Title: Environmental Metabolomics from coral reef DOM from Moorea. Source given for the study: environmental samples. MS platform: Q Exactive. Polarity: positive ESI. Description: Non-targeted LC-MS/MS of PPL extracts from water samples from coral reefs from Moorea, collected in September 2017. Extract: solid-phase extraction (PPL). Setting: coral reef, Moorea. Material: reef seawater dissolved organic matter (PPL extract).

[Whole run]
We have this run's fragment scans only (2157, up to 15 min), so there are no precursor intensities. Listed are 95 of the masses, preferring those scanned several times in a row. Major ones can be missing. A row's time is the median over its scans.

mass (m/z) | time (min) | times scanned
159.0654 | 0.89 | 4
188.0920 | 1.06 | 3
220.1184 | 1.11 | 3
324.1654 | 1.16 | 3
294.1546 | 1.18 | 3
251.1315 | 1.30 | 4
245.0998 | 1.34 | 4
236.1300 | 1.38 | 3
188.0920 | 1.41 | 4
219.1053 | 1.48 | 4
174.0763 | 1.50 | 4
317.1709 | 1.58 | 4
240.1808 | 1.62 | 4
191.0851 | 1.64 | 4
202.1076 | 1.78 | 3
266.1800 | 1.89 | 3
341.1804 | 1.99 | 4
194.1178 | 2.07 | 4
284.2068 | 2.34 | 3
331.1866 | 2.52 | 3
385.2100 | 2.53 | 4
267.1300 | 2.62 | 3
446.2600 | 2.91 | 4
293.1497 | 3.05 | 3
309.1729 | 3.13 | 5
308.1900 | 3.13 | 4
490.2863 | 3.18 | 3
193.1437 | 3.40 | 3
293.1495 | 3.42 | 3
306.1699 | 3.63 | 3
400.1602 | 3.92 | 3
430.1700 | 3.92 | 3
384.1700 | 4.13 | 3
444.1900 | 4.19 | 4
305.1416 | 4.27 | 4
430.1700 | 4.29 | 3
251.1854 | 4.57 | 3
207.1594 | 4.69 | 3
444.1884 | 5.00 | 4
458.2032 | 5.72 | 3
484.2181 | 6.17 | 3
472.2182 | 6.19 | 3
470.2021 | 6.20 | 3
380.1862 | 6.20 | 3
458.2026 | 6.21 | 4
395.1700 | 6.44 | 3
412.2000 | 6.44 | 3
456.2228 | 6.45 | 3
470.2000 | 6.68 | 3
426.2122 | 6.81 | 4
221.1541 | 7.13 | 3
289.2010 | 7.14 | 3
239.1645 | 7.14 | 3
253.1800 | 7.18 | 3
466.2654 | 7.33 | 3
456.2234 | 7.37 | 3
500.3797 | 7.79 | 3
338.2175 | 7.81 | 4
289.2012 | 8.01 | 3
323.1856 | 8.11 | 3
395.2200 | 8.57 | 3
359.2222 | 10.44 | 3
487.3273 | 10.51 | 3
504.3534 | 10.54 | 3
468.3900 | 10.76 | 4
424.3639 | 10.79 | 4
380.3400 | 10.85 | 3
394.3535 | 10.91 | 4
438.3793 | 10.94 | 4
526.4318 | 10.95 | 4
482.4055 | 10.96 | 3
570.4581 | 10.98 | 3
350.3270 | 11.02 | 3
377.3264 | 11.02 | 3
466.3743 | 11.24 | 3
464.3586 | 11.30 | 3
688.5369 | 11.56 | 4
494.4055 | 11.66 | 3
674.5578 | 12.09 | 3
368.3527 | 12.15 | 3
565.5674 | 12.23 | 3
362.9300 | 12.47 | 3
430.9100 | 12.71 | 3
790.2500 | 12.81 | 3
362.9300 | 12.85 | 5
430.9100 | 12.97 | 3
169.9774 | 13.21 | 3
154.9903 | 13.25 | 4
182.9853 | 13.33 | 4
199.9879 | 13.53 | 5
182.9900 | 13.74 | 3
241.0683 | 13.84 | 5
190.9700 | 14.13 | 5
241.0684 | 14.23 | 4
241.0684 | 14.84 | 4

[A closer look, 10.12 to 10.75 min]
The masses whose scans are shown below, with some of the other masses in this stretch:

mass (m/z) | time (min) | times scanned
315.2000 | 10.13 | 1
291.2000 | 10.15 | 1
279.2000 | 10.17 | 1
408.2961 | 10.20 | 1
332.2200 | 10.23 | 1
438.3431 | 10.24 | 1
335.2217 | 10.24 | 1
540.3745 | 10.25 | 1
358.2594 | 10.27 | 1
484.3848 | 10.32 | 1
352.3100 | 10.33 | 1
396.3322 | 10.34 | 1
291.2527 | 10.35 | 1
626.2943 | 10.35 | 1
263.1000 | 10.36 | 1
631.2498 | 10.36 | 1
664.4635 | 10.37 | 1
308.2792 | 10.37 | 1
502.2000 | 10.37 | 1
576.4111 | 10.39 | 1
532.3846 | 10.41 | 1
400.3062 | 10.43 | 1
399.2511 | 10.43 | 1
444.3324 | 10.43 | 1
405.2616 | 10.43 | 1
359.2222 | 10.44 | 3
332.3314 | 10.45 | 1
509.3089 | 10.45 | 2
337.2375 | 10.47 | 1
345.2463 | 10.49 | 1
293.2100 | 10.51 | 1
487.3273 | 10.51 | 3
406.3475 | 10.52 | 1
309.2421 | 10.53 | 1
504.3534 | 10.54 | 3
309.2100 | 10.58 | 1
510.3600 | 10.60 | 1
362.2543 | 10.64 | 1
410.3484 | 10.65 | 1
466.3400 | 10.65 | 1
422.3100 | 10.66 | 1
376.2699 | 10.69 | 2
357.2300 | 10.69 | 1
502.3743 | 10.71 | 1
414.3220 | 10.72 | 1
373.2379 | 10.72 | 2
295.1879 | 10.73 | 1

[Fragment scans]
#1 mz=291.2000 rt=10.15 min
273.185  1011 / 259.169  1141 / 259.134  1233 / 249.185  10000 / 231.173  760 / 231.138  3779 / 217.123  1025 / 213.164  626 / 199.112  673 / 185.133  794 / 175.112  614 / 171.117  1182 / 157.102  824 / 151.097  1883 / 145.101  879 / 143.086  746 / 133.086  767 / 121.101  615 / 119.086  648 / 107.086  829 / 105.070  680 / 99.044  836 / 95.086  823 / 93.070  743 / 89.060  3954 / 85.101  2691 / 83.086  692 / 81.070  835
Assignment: Small ions: 133.086 C6H13O3+, 89.060 C4H9O2+, 85.101 C6H13+, 83.086 C6H11+, 81.070 C6H9+. Often a marker: 89.060 (polyethylene glycol unit); isomers are possible.

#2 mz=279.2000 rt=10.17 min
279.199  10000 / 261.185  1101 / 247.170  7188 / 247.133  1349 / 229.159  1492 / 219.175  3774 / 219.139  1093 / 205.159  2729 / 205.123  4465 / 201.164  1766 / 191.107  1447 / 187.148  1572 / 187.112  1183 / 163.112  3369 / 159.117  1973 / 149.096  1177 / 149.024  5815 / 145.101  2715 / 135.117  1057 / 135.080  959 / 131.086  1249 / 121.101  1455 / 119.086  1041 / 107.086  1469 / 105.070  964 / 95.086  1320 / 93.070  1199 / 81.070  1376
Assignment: Not annotated.

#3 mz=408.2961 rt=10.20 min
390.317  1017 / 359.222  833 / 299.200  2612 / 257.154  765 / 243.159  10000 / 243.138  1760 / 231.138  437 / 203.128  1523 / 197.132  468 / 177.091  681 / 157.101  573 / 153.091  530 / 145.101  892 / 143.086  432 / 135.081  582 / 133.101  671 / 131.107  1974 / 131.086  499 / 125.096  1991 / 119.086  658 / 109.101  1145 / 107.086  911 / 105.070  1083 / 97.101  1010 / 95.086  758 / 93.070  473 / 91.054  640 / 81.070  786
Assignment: Small ions: 157.101 C12H13+, 153.091 C9H13O2+, 145.101 C11H13+, 135.081 C9H11O+, 133.101 C10H13+, 131.107 C7H15O2+, 125.096 C8H13O+, 119.086 C9H11+, 109.101 C8H13+, 107.086 C8H11+, 105.070 C8H9+, 97.101 C7H13+, 95.086 C7H11+, 91.054 C7H7+, 81.070 C6H9+. Formula candidates: C20H42NO7+ 0.11.

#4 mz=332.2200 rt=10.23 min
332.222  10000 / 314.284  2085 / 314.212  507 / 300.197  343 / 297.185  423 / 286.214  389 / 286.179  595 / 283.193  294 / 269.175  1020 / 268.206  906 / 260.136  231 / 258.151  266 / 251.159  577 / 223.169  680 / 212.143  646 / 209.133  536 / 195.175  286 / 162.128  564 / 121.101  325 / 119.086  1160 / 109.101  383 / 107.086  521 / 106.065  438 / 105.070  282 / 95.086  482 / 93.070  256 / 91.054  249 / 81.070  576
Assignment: Ion formula probably C20H30NO3+. Estimated probability 0.73.
Annotated peaks:
  332.222 C20H30NO3+ precursor
  314.212 C20H28NO2+
  300.197 C19H26NO2+
  297.185 C20H25O2+
  283.193 C19H25NO+•
  268.206 C19H26N+
  223.169 C14H23O2+
  212.143 C15H18N+
  195.175 C13H23O+
  162.128 C11H16N+
  121.101 C9H13+
  119.086 C9H11+
  109.101 C8H13+
  107.086 C8H11+
  106.065 C7H8N+
  105.070 C8H9+
  95.086 C7H11+
  93.070 C7H9+
  91.054 C7H7+
  81.070 C6H9+

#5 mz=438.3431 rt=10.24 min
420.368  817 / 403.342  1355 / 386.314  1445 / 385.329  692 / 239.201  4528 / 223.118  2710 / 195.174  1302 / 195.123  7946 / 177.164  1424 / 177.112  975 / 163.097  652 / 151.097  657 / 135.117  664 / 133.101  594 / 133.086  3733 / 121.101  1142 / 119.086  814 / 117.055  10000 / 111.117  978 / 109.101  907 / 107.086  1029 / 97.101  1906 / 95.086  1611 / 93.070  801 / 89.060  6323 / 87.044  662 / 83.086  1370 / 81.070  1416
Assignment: Likely formula C22H44O7 ([M+NH4]+, ion C22H48NO7+). Estimated probability 0.99.
Annotated peaks:
  239.201 C15H27O2+
  223.118 C9H19O6+
  195.174 C13H23O+
  195.123 C8H19O5+
  177.164 C13H21+
  177.112 C8H17O4+
  163.097 C7H15O4+
  151.097 C6H15O4+
  135.117 C10H15+
  133.101 C10H13+
  133.086 C6H13O3+
  121.101 C9H13+
  119.086 C9H11+
  117.055 C5H9O3+
  111.117 C8H15+
  109.101 C8H13+
  107.086 C8H11+
  97.101 C7H13+
  95.086 C7H11+
  93.070 C7H9+
  89.060 C4H9O2+
  87.044 C4H7O2+
  83.086 C6H11+
  81.070 C6H9+

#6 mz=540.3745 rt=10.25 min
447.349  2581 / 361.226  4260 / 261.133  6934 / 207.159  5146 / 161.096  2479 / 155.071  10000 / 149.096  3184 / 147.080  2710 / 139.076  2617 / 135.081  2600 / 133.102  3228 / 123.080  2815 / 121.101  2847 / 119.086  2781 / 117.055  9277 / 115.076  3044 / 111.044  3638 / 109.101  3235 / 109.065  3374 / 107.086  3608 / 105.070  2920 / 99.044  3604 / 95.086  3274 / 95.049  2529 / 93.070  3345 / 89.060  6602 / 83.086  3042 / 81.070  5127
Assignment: Tentatively bis[2-[2-(2-butoxyethoxy)ethoxy]ethyl] hexanedioate, CCCCOCCOCCOCCOC(=O)CCCCC(=O)OCCOCCOCCOCCCC or a related isomer (C26H50O10, [M+NH4]+). Estimated probability 0.51.
Candidates for C26H50O10 [M+NH4]+, with the chance of each:
  bis[2-[2-(2-butoxyethoxy)ethoxy]ethyl] hexanedioate, CCCCOCCOCCOCCOC(=O)CCCCC(=O)OCCOCCOCCOCCCC, p=0.22
  something else, p=0.78
Annotated peaks:
  261.133 C12H21O6+
  207.159 C10H23O4+
  161.096 C11H13O+
  155.071 C8H11O3+
  149.096 C10H13O+
  147.080 C10H11O+
  139.076 C8H11O2+
  135.081 C9H11O+
  133.102 C10H13+
  123.080 C8H11O+
  121.101 C9H13+
  119.086 C9H11+
  117.055 C5H9O3+
  115.076 C6H11O2+
  111.044 C6H7O2+
  109.101 C8H13+
  109.065 C7H9O+
  107.086 C8H11+
  105.070 C8H9+
  99.044 C5H7O2+
  95.086 C7H11+
  95.049 C6H7O+
  93.070 C7H9+
  89.060 C4H9O2+
  83.086 C6H11+
  81.070 C6H9+

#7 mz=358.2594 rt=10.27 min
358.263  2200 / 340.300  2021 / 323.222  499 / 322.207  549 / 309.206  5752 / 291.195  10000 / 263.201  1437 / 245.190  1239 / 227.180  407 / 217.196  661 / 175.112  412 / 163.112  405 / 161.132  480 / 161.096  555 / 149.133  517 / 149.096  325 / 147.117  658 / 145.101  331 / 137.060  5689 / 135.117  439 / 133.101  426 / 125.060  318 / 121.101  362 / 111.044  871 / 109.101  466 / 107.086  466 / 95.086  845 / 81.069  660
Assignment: Likely formula C19H32O5 ([M+NH4]+, ion C19H36NO5+). Estimated probability 0.99.
Annotated peaks:
  358.263 C19H36NO5+ precursor
  323.222 C19H31O4+
  309.206 C18H29O4+
  291.195 C18H27O3+
  263.201 C17H27O2+
  245.190 C17H25O+
  227.180 C17H23+
  217.196 C16H25+
  175.112 C12H15O+
  163.112 C11H15O+
  161.132 C12H17+
  161.096 C11H13O+
  149.133 C11H17+
  147.117 C11H15+
  137.060 C8H9O2+
  135.117 C10H15+
  133.101 C10H13+
  111.044 C6H7O2+
  109.101 C8H13+
  107.086 C8H11+
  95.086 C7H11+
  81.069 C6H9+

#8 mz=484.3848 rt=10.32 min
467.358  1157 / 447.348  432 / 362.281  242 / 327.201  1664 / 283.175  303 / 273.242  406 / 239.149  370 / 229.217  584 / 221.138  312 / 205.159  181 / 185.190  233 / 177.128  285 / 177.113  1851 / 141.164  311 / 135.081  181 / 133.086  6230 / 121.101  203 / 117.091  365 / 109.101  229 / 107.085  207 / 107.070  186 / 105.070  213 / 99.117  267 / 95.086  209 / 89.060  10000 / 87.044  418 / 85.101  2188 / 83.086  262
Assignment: Likely formula C24H50O8 ([M+NH4]+, ion C24H54NO8+). Estimated probability 1.00. Class: Organooxygen compounds.
Candidates for C24H50O8 [M+NH4]+, with the chance of each:
  CCCCCCCCCCOCCOCCOCCOCCOCCOCCOCCO, p=0.50
  something else, p=0.50
Annotated peaks:
  467.358 C24H51O8+
  327.201 C14H31O8+
  229.217 C14H29O2+
  177.113 C8H17O4+
  133.086 C6H13O3+
  89.060 C4H9O2+
  87.044 C4H7O2+
  85.101 C6H13+

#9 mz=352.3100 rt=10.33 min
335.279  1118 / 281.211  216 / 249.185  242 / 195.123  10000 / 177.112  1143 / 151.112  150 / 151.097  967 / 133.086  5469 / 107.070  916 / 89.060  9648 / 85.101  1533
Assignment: Small ions: 151.097 C6H15O4+, 133.086 C6H13O3+, 107.070 C4H11O3+, 89.060 C4H9O2+, 85.101 C6H13+. Often a marker: 133.086 (polyethylene glycol unit), 89.060 (polyethylene glycol unit); isomers are possible.

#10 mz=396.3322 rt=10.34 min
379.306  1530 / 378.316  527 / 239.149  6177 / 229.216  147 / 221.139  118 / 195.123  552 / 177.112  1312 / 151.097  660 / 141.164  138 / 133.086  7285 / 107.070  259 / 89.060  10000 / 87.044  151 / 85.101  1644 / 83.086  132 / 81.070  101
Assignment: Tentatively 2-[2-[2-[2-(2-decoxyethoxy)ethoxy]ethoxy]ethoxy]ethanol, CCCCCCCCCCOCCOCCOCCOCCOCCO or a related isomer (C20H42O6, [M+NH4]+). Estimated probability 0.50. Class: Organooxygen compounds.
Annotated peaks:
  379.306 C20H43O6+
  239.149 C10H23O6+
  195.123 C8H19O5+
  177.112 C8H17O4+
  151.097 C6H15O4+
  133.086 C6H13O3+
  89.060 C4H9O2+
  85.101 C6H13+

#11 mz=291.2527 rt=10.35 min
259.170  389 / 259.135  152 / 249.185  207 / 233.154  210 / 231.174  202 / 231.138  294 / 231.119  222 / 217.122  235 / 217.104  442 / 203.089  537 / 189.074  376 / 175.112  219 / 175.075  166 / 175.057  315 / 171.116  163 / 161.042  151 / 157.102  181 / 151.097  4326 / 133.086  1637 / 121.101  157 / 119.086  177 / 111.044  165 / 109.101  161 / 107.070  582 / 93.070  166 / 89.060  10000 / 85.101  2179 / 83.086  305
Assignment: Likely formula C16H34O4 ([M+H]+, ion C16H35O4+). Estimated probability 0.96. Class: Organooxygen compounds.
Annotated peaks:
  151.097 C6H15O4+
  107.070 C4H11O3+
  85.101 C6H13+

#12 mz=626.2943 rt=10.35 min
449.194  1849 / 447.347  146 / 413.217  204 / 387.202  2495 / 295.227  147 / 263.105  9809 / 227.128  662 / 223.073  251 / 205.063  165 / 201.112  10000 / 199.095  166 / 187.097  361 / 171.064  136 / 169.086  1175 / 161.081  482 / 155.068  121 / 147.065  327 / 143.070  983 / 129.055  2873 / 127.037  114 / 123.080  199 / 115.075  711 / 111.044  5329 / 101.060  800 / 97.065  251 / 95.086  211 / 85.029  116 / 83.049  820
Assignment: Ion formula probably C28H49ClNO12+. Estimated probability 0.67.
Annotated peaks:
  449.194 C21H34ClO8+
  387.202 C19H31O8+
  263.105 C12H20ClO4+
  227.128 C12H19O4+
  201.112 C10H17O4+
  169.086 C9H13O3+
  161.081 C7H13O4+
  143.070 C7H11O3+
  129.055 C6H9O3+
  115.075 C6H11O2+
  111.044 C6H7O2+
  101.060 C5H9O2+
  83.049 C5H7O+

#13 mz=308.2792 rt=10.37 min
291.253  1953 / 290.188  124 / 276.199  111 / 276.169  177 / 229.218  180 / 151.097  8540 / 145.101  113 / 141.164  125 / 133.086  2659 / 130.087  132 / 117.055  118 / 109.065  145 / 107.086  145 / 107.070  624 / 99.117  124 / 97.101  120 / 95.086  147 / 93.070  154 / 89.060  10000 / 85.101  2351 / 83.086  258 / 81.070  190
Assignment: Elutes with scan 11, and the two masses fit one molecule, C16H34O4, as [M+H]+ there and [M+NH4]+ here. Tentatively 2-[2-(2-decoxyethoxy)ethoxy]ethanol, CCCCCCCCCCOCCOCCOCCO or a related isomer (C16H34O4, [M+NH4]+). Estimated probability 0.56. Class: Organooxygen compounds.
Annotated peaks:
  291.253 C16H35O4+
  151.097 C6H15O4+
  107.070 C4H11O3+
  85.101 C6H13+

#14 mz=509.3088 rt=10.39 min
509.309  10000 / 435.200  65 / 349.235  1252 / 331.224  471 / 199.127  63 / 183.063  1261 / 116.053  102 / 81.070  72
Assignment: Likely formula C26H46O8 ([M+Na]+, ion C26H46NaO8+). Estimated probability 0.93.
Annotated peaks:
  509.309 C26H46NaO8+ precursor
  349.235 C19H34NaO4+
  331.224 C19H32NaO3+
  183.063 C7H12NaO4+
  81.070 C6H9+

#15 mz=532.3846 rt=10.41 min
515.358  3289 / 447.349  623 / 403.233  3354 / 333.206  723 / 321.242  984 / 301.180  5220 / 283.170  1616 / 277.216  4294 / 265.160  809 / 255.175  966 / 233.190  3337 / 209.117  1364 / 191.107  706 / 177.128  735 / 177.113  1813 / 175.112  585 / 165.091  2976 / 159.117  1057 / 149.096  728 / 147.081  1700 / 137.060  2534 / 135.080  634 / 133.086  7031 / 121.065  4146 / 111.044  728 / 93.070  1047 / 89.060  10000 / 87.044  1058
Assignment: Likely formula C28H50O8 ([M+NH4]+, ion C28H54NO8+). Estimated probability 0.99. Class: Benzene and substituted derivatives.
Candidates for C28H50O8 [M+NH4]+, with the chance of each:
  CC(C)(C)CC(C)(C)c1ccc(OCCOCCOCCOCCOCCOCCOCCO)cc1, p=0.46
  something else, p=0.54
Annotated peaks:
  515.358 C28H51O8+
  403.233 C20H35O8+
  283.170 C19H23O2+
  277.216 C18H29O2+
  265.160 C19H21O+
  255.175 C18H23O+
  233.190 C16H25O+
  209.117 C12H17O3+
  191.107 C12H15O2+
  177.128 C12H17O+
  175.112 C12H15O+
  165.091 C10H13O2+
  159.117 C12H15+
  149.096 C10H13O+
  147.081 C10H11O+
  137.060 C8H9O2+
  135.080 C9H11O+
  121.065 C8H9O+
  111.044 C6H7O2+
  93.070 C7H9+
  87.044 C4H7O2+

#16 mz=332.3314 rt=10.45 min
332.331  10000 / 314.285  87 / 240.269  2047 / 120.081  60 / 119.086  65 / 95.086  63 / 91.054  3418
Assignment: The ion is C23H42N+. Estimated probability 1.00. Class: Benzene and substituted derivatives.
Annotated peaks:
  332.331 C23H42N+ precursor
  240.269 C16H34N+
  91.054 C7H7+

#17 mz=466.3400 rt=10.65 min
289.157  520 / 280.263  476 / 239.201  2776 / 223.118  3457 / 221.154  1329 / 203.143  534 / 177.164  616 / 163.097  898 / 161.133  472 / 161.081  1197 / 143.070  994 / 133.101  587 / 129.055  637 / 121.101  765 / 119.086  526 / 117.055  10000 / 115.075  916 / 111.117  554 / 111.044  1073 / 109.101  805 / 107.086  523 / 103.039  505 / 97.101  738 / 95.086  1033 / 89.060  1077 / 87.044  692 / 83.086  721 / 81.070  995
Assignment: Likely formula C23H44O8 ([M+NH4]+, ion C23H48NO8+). Estimated probability 0.97.
Annotated peaks:
  239.201 C15H27O2+
  223.118 C9H19O6+
  221.154 C14H21O2+
  203.143 C14H19O+
  177.164 C13H21+
  163.097 C7H15O4+
  161.133 C12H17+
  161.081 C7H13O4+
  143.070 C7H11O3+
  133.101 C10H13+
  129.055 C6H9O3+
  121.101 C9H13+
  119.086 C9H11+
  117.055 C5H9O3+
  115.075 C6H11O2+
  111.117 C8H15+
  111.044 C6H7O2+
  109.101 C8H13+
  107.086 C8H11+
  103.039 C4H7O3+
  97.101 C7H13+
  95.086 C7H11+
  89.060 C4H9O2+
  87.044 C4H7O2+
  83.086 C6H11+
  81.070 C6H9+

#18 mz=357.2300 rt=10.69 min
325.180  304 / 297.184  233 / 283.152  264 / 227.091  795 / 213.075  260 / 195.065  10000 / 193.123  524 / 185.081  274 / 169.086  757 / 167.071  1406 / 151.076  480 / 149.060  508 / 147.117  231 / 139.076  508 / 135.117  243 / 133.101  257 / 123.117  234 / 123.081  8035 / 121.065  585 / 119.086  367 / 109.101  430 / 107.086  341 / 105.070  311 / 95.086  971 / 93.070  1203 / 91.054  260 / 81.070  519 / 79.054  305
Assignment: Small ions: 139.076 C8H11O2+, 123.081 C8H11O+, 121.065 C8H9O+, 95.086 C7H11+, 93.070 C7H9+, 81.070 C6H9+.

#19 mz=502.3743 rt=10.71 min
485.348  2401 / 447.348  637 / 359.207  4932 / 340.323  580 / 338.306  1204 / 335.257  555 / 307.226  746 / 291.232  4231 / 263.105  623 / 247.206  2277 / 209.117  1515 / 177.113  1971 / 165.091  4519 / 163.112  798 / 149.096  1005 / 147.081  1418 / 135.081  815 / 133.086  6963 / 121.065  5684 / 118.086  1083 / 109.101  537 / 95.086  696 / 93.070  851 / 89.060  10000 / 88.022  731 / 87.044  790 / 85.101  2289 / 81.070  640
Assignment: The ion is C27H52NO7+. Estimated probability 1.00.
Annotated peaks:
  485.348 C27H49O7+
  359.207 C18H31O7+
  338.306 C21H40NO2+
  247.206 C17H27O+
  209.117 C12H17O3+
  165.091 C10H13O2+
  163.112 C11H15O+
  149.096 C10H13O+
  147.081 C10H11O+
  135.081 C9H11O+
  121.065 C8H9O+
  109.101 C8H13+
  95.086 C7H11+
  93.070 C7H9+
  87.044 C4H7O2+
  85.101 C6H13+
  81.070 C6H9+

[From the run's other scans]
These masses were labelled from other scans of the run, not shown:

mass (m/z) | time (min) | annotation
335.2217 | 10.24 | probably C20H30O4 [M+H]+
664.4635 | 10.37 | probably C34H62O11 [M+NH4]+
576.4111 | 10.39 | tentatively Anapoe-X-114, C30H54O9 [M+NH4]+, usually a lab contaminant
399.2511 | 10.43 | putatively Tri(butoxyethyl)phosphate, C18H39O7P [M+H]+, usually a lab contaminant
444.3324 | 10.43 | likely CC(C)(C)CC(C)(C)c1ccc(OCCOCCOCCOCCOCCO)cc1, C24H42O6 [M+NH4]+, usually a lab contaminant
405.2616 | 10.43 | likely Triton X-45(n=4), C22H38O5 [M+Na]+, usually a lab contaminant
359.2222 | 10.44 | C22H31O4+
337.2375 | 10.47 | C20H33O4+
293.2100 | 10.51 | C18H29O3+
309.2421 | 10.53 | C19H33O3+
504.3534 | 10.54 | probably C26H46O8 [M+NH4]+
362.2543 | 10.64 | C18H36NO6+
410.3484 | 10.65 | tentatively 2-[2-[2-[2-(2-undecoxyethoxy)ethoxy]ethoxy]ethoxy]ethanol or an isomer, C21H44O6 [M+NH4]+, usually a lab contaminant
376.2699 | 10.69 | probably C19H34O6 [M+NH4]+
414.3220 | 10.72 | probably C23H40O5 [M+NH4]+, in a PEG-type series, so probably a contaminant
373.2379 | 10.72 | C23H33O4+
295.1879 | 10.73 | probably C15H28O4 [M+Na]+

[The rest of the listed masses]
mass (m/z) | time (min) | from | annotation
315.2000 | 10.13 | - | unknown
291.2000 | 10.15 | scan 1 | unknown
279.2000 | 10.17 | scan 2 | unknown
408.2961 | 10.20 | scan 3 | unknown
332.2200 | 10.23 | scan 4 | tentatively C20H30NO3+
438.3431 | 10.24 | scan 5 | probably C22H44O7 [M+NH4]+
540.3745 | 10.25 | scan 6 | tentatively bis[2-[2-(2-butoxyethoxy)ethoxy]ethyl] hexanedioate or an isomer, C26H50O10 [M+NH4]+, usually a lab contaminant
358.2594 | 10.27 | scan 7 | probably C19H32O5 [M+NH4]+
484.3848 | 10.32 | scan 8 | probably C24H50O8 [M+NH4]+
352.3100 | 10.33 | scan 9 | unknown
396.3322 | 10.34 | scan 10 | tentatively 2-[2-[2-[2-(2-decoxyethoxy)ethoxy]ethoxy]ethoxy]ethanol or an isomer, C20H42O6 [M+NH4]+, usually a lab contaminant
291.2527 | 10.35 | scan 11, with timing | probably [M+H]+ of the molecule that gives 308.2792 (tentatively 2-[2-(2-decoxyethoxy)ethoxy]ethanol or an isomer), usually a lab contaminant
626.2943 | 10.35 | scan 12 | tentatively C28H49ClNO12+
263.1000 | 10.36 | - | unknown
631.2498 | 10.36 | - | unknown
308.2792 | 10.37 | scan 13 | tentatively 2-[2-(2-decoxyethoxy)ethoxy]ethanol or an isomer, C16H34O4 [M+NH4]+, usually a lab contaminant
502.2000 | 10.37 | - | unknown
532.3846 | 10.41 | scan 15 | probably C28H50O8 [M+NH4]+
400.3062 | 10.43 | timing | probably [M+NH4]+ of the molecule that gives 405.2616 (likely Triton X-45(n=4)), usually a lab contaminant
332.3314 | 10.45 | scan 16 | C23H42N+
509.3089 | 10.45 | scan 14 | probably C26H46O8 [M+Na]+
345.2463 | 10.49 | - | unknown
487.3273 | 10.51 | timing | probably [M+H]+ of the molecule that gives 509.3089 (C26H46O8)
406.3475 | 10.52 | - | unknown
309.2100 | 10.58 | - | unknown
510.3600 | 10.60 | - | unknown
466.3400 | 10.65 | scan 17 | probably C23H44O8 [M+NH4]+
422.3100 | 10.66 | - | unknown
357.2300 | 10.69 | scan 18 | unknown
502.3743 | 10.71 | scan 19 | C27H52NO7+, in a PEG-type series, so probably a contaminant

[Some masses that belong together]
- At 10.37 min, 2 masses probably come from one molecule, tentatively 2-[2-(2-decoxyethoxy)ethoxy]ethanol or an isomer (C16H34O4), usually a lab contaminant: 308.2792 [M+NH4]+ and 291.2527 [M+H]+.
- At 10.43 min, 2 masses probably come from one molecule, likely Triton X-45(n=4) (C22H38O5), usually a lab contaminant: 405.2616 [M+Na]+ and 400.3062 [M+NH4]+.
- At 10.45 min, 2 masses probably come from one molecule, C26H46O8: 509.3089 [M+Na]+ and 487.3273 [M+H]+.